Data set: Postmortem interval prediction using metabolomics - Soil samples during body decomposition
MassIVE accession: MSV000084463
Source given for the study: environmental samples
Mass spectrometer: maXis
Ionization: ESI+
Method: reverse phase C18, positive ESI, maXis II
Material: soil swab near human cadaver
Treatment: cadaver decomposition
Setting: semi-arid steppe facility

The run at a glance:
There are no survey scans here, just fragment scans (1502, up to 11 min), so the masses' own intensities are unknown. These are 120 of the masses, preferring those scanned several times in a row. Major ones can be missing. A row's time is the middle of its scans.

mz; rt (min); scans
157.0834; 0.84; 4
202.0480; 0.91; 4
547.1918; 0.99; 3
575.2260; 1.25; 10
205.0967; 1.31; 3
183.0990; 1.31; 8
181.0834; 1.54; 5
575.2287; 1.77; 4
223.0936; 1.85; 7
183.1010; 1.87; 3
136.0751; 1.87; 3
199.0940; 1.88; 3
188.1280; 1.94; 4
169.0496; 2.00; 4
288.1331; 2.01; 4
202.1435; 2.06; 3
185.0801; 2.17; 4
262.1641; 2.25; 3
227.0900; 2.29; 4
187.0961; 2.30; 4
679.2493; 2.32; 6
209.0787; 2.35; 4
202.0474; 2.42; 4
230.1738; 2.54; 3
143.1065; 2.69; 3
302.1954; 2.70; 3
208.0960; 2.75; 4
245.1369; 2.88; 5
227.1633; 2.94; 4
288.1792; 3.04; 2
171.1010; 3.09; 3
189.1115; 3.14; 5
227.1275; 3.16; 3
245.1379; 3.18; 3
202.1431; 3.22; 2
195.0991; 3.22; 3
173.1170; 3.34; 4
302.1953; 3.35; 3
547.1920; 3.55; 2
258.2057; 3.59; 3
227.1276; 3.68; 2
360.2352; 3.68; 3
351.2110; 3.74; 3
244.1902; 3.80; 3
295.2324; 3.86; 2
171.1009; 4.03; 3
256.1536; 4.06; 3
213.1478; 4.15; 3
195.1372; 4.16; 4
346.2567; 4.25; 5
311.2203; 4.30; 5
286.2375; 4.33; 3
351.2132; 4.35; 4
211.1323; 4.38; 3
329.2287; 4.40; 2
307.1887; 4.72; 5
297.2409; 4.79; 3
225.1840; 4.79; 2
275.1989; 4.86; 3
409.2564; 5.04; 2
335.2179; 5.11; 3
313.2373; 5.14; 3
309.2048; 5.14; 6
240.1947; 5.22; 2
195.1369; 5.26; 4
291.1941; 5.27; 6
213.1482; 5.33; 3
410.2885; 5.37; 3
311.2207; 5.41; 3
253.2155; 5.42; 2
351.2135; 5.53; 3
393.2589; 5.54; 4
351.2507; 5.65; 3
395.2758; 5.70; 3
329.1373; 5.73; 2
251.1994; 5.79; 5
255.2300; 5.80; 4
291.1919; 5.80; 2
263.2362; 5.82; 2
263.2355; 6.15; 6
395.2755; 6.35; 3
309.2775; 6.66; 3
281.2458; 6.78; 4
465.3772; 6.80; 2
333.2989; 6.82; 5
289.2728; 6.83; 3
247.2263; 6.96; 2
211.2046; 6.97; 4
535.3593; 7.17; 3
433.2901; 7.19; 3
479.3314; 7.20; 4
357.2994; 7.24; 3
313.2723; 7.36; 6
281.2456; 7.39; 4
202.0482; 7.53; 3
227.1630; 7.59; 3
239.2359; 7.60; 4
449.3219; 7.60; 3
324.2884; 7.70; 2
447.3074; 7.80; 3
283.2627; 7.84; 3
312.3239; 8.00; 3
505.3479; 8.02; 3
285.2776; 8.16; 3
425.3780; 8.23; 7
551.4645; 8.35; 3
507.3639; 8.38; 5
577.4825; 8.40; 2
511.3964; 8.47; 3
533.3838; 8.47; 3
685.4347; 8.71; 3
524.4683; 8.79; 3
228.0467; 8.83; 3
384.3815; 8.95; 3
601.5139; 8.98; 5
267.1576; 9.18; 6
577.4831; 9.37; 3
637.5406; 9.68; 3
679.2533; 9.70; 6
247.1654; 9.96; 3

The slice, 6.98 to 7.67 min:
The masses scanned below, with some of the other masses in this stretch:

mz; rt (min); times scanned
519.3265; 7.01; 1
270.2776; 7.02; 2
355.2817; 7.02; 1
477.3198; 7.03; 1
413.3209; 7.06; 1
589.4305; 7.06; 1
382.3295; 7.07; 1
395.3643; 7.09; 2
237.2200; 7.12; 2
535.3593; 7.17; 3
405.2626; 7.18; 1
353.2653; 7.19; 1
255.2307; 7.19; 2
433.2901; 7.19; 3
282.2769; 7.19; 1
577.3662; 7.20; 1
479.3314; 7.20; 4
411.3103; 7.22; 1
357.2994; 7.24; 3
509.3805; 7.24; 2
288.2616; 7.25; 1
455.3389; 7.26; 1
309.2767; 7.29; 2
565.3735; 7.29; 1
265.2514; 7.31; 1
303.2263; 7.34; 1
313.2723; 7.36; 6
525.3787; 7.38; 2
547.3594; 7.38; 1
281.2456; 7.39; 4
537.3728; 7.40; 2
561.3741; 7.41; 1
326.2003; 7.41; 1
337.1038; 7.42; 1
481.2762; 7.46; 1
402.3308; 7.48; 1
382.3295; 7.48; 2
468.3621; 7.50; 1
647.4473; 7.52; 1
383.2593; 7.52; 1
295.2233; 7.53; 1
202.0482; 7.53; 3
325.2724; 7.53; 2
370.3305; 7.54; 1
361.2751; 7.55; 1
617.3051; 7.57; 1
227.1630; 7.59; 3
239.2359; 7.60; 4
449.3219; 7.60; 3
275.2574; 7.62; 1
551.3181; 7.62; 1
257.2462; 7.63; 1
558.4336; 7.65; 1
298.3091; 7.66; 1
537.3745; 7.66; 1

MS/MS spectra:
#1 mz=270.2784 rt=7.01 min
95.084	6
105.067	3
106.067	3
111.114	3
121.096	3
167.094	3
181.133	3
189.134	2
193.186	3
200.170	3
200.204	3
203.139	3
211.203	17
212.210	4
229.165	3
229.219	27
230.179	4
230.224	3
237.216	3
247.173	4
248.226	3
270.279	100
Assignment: Tentative composition C17H36NO+.

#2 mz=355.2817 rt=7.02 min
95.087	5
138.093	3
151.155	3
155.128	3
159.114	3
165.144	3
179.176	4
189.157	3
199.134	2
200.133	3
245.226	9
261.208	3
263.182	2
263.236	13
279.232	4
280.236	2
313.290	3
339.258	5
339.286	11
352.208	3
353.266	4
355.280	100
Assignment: The ion is C19H40NaO4+. Another ion of the same compound would help confirm this.

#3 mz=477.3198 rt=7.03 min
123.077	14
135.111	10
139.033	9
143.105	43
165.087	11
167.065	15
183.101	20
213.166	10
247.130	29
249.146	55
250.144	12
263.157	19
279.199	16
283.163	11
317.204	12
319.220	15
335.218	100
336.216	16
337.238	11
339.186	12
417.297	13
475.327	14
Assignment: Neutral losses: C2H4O2 to 417.297. Small ions: 135.111 C5H15N2O2+.

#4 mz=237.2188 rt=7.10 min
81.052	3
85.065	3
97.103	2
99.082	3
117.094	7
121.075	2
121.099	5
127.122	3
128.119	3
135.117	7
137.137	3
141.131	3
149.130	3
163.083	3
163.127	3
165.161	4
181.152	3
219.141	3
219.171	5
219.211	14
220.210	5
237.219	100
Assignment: Tentative composition C16H29O+.

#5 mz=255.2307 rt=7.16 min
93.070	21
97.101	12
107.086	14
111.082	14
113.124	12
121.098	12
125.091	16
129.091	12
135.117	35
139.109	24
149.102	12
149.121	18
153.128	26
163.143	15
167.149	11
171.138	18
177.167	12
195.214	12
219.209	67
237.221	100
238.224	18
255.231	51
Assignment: The ion is C16H31O2+. (p = 1.00).
Annotated peaks:
- 93.070 C7H9+
- 97.101 C7H13+
- 107.086 C8H11+
- 111.082 C7H11O+
- 129.091 C7H13O2+
- 135.117 C10H15+
- 153.128 C10H17O+
- 171.138 C10H19O2+ loss of C6H12
- 219.209 C16H27+ loss of 2 H2O
- 237.221 C16H29O+ loss of H2O
- 255.231 C16H31O2+ precursor

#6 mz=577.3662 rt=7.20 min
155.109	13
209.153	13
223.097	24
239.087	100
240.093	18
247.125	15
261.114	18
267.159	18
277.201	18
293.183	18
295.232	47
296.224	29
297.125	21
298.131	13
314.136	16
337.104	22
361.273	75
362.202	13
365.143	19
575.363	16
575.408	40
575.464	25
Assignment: Tentative composition C31H54NaO8+. Another ion of the same compound would help confirm this. (p = 0.57).
Annotated peaks:
- 223.097 C12H15O4+
- 261.114 C15H17O4+
- 277.201 C14H29O5+

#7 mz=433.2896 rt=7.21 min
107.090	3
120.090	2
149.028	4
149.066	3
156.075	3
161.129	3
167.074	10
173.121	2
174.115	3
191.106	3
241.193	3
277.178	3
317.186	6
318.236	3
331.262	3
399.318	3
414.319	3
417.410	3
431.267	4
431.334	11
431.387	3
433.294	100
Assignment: No confident match or formula.

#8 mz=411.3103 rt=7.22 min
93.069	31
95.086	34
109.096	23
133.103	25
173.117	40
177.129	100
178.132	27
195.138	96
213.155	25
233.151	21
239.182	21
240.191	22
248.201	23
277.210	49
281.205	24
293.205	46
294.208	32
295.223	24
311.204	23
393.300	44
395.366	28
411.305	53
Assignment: Tentative composition C24H43O5+. Much of the strong signal is not assigned to this ion.

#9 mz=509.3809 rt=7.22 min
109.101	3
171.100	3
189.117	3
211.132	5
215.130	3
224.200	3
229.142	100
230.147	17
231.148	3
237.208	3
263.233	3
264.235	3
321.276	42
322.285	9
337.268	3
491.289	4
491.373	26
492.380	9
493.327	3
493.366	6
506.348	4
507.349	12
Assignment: C30H53O6+; most likely C30H52O6 as [M+H]+. No structure assigned. (p = 0.92). Class: Fatty Acyls.
Annotated peaks:
- 211.132 C12H19O3+
- 229.142 C12H21O4+
- 321.276 C21H37O2+
- 491.373 C30H51O5+ loss of H2O

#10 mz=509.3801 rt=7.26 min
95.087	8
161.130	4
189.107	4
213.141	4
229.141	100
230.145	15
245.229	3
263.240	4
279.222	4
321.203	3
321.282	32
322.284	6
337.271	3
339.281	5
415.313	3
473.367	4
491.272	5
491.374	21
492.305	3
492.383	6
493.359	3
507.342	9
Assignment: C30H53O6+; most likely C30H52O6 as [M+H]+. No structure assigned. (p = 0.92). Class: Fatty Acyls.
Annotated peaks:
- 95.087 C7H11+
- 229.141 C12H21O4+
- 263.240 C18H31O+
- 321.282 C21H37O2+
- 473.367 C30H49O4+ loss of 2 H2O
- 491.374 C30H51O5+ loss of H2O

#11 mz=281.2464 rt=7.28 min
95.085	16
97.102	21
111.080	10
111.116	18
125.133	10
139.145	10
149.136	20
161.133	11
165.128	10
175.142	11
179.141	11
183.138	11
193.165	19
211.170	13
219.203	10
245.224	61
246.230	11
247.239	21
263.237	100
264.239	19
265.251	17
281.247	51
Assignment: The ion is C18H33O2+. (p = 1.00). Class: Fatty Acyls.
Annotated peaks:
- 95.085 C7H11+
- 97.102 C7H13+
- 111.080 C7H11O+
- 111.116 C8H15+
- 125.133 C9H17+
- 165.128 C11H17O+
- 179.141 C12H19O+
- 183.138 C11H19O2+ loss of C7H14
- 211.170 C13H23O2+ loss of C5H10
- 245.224 C18H29+ loss of 2 H2O
- 263.237 C18H31O+ loss of H2O
- 281.247 C18H33O2+ precursor

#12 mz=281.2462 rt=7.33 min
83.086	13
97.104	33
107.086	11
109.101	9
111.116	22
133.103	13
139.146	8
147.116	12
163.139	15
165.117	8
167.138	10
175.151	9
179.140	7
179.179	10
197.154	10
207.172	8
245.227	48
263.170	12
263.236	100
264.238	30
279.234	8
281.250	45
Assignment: The ion is C18H33O2+. (p = 1.00). Class: Fatty Acyls.
Annotated peaks:
- 83.086 C6H11+
- 107.086 C8H11+
- 109.101 C8H13+
- 111.116 C8H15+
- 147.116 C11H15+
- 179.179 C13H23+
- 197.154 C12H21O2+ loss of C6H12
- 207.172 C14H23O+ loss of C4H10O
- 245.227 C18H29+ loss of 2 H2O
- 263.236 C18H31O+ loss of H2O
- 281.250 C18H33O2+ precursor

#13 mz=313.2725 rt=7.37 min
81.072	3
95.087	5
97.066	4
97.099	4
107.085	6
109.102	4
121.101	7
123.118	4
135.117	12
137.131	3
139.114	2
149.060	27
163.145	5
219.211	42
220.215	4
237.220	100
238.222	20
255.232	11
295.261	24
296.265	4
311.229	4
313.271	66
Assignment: The ion is C19H37O3+. (p = 1.00). Class: Fatty Acyls.
Annotated peaks:
- 95.087 C7H11+
- 107.085 C8H11+
- 109.102 C8H13+
- 121.101 C9H13+
- 135.117 C10H15+
- 219.211 C16H27+
- 237.220 C16H29O+ loss of C3H8O2
- 255.232 C16H31O2+ loss of C3H6O
- 295.261 C19H35O2+ loss of H2O
- 313.271 C19H37O3+ precursor

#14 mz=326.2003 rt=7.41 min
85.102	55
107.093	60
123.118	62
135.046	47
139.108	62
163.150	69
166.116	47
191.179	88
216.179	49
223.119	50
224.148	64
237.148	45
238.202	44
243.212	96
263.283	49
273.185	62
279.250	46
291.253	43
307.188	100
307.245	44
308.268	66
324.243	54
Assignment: Small ions: 123.118 C9H15+, 85.102 C6H13+.

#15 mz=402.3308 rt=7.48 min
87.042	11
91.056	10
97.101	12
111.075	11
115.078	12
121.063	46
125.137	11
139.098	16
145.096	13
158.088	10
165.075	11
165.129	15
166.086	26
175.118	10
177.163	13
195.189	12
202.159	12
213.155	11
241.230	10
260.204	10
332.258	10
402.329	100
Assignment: Small ions: 165.129 C11H17O+, 97.101 C7H13+, 87.042 C4H7O2+.

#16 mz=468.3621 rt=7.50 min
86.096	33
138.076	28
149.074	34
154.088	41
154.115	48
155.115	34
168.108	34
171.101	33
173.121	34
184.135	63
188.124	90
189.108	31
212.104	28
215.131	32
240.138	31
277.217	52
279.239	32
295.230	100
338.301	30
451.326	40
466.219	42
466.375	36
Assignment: Small ions: 154.088 C8H12NO2+, 86.096 C5H12N+.

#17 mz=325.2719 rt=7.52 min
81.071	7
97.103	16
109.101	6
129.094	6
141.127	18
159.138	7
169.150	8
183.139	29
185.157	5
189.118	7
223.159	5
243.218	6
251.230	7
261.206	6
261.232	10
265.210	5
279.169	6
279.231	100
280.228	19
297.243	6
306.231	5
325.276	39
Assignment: Tentative composition C20H37O3+. (p = 0.58).
Annotated peaks:
- 81.071 C6H9+
- 109.101 C8H13+
- 141.127 C9H17O+
- 159.138 C9H19O2+
- 183.139 C11H19O2+
- 279.231 C18H31O2+ loss of C2H6O
- 297.243 C18H33O3+ loss of C2H4
- 325.276 C20H37O3+ precursor

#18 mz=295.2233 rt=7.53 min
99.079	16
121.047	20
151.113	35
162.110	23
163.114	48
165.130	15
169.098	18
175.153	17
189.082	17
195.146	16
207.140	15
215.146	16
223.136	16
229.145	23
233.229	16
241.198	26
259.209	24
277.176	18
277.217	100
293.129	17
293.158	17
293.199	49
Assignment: No confident match or formula.

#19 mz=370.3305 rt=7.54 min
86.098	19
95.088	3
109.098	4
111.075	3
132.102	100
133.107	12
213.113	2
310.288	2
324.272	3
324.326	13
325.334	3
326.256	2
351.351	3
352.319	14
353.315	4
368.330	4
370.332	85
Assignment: Tentatively Leu-C16:0, CCCCCCCCCCCCCCCC(=O)NC(CC(C)C)C(=O)O or a related isomer (C22H43NO3, [M+H]+). (p = 0.58). Class: Carboxylic acids and derivatives.
Candidates for C22H43NO3 [M+H]+, with the chance of each:
- Leu-C16:0, CCCCCCCCCCCCCCCC(=O)NC(CC(C)C)C(=O)O (0.35)
- N-Palmitoyl isoleucine, CCCCCCCCCCCCCCCC(=O)NC(C(=O)O)C(C)CC (0.07)
- none of these (0.58)
Annotated peaks:
- 86.098 C5H12N+
- 132.102 C6H14NO2+
- 324.326 C21H42NO+ loss of CH2O2
- 352.319 C22H42NO2+ loss of H2O
- 370.332 C22H44NO3+ precursor

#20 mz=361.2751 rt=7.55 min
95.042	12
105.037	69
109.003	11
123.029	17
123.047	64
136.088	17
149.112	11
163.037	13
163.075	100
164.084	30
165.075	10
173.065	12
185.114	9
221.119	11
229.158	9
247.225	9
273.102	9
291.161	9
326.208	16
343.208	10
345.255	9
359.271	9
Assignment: Tentative formulas, best first: C20H41O3S+, score 0.14.

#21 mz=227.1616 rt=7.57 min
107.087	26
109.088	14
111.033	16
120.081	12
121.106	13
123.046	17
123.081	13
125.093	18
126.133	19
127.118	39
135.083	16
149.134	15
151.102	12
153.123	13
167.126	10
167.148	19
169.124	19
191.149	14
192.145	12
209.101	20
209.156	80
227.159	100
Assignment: No annotation.

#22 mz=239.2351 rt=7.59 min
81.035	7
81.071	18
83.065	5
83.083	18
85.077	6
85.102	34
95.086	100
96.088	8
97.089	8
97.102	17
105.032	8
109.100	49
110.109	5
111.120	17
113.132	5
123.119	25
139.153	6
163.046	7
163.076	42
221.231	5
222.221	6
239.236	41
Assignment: The ion is C16H31O+. (p = 1.00). Class: Fatty Acyls.
Annotated peaks:
- 81.071 C6H9+
- 85.102 C6H13+
- 95.086 C7H11+
- 97.102 C7H13+
- 109.100 C8H13+
- 113.132 C8H17+
- 239.236 C16H31O+ precursor

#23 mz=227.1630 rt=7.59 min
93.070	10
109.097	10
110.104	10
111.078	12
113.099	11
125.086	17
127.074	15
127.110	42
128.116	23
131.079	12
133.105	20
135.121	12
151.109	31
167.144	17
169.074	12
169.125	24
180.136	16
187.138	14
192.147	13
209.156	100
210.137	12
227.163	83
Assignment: Tentative composition C13H23O3+.

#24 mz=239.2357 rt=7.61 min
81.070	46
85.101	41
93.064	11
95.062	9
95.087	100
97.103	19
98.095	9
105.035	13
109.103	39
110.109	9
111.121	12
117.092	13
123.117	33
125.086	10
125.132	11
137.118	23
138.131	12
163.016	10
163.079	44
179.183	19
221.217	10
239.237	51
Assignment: The ion is C16H31O+. This scan alone may not settle the call. (p = 0.96).
Annotated peaks:
- 81.070 C6H9+
- 85.101 C6H13+
- 95.087 C7H11+
- 109.103 C8H13+
- 123.117 C9H15+
- 125.132 C9H17+
- 239.237 C16H31O+ precursor

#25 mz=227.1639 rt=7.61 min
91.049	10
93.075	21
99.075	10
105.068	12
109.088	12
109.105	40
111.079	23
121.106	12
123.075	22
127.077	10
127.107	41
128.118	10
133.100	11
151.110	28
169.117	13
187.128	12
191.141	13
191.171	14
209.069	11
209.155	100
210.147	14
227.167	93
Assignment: Neutral losses: H2O to 209.155. Small ions: 127.077 C7H11O2+.

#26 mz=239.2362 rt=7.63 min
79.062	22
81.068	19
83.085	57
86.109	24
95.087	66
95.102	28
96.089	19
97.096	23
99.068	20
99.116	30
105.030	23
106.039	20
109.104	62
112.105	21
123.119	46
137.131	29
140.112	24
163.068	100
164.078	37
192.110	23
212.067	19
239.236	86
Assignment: Tentative composition C16H31O+. Much of the strong signal is not assigned to this ion.

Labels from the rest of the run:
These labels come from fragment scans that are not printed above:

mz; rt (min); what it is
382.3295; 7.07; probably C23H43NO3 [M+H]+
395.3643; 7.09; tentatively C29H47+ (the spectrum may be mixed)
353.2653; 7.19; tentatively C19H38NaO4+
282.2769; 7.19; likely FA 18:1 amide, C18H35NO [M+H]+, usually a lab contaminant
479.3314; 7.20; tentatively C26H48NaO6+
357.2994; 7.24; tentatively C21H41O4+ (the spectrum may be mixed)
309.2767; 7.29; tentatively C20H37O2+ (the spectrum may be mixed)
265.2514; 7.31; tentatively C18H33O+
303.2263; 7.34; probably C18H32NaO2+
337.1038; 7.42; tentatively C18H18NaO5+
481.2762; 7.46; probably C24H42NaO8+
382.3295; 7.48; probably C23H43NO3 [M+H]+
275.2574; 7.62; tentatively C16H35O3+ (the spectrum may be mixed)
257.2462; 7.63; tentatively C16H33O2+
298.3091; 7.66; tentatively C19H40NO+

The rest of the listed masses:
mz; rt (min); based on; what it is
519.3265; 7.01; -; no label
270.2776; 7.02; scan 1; tentatively C17H36NO+
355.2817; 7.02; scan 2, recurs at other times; probably C19H40NaO4+ (perhaps background, or a peak's tail)
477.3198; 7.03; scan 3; no label
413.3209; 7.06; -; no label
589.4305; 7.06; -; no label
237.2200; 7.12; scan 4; tentatively C16H29O+
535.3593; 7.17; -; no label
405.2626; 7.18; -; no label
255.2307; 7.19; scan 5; C16H31O2+
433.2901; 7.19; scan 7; no label
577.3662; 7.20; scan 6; tentatively C31H54NaO8+
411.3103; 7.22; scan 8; tentatively C24H43O5+ (the spectrum may be mixed)
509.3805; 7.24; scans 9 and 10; probably C30H52O6 [M+H]+
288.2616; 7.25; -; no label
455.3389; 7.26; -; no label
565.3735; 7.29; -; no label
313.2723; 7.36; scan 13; C19H37O3+
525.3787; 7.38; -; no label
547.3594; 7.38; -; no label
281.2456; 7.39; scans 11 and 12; C18H33O2+
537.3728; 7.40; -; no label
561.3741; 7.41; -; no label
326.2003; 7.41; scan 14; no label
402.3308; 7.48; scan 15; no label
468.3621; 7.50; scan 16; no label
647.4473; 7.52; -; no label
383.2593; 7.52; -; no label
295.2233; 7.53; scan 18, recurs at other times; no label (perhaps background, or a peak's tail)
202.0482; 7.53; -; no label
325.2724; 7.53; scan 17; tentatively C20H37O3+
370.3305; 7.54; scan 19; tentatively Leu-C16:0 or an isomer, C22H43NO3 [M+H]+
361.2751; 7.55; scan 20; no label
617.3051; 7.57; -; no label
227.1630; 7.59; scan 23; tentatively C13H23O3+
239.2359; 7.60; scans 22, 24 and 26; C16H31O+
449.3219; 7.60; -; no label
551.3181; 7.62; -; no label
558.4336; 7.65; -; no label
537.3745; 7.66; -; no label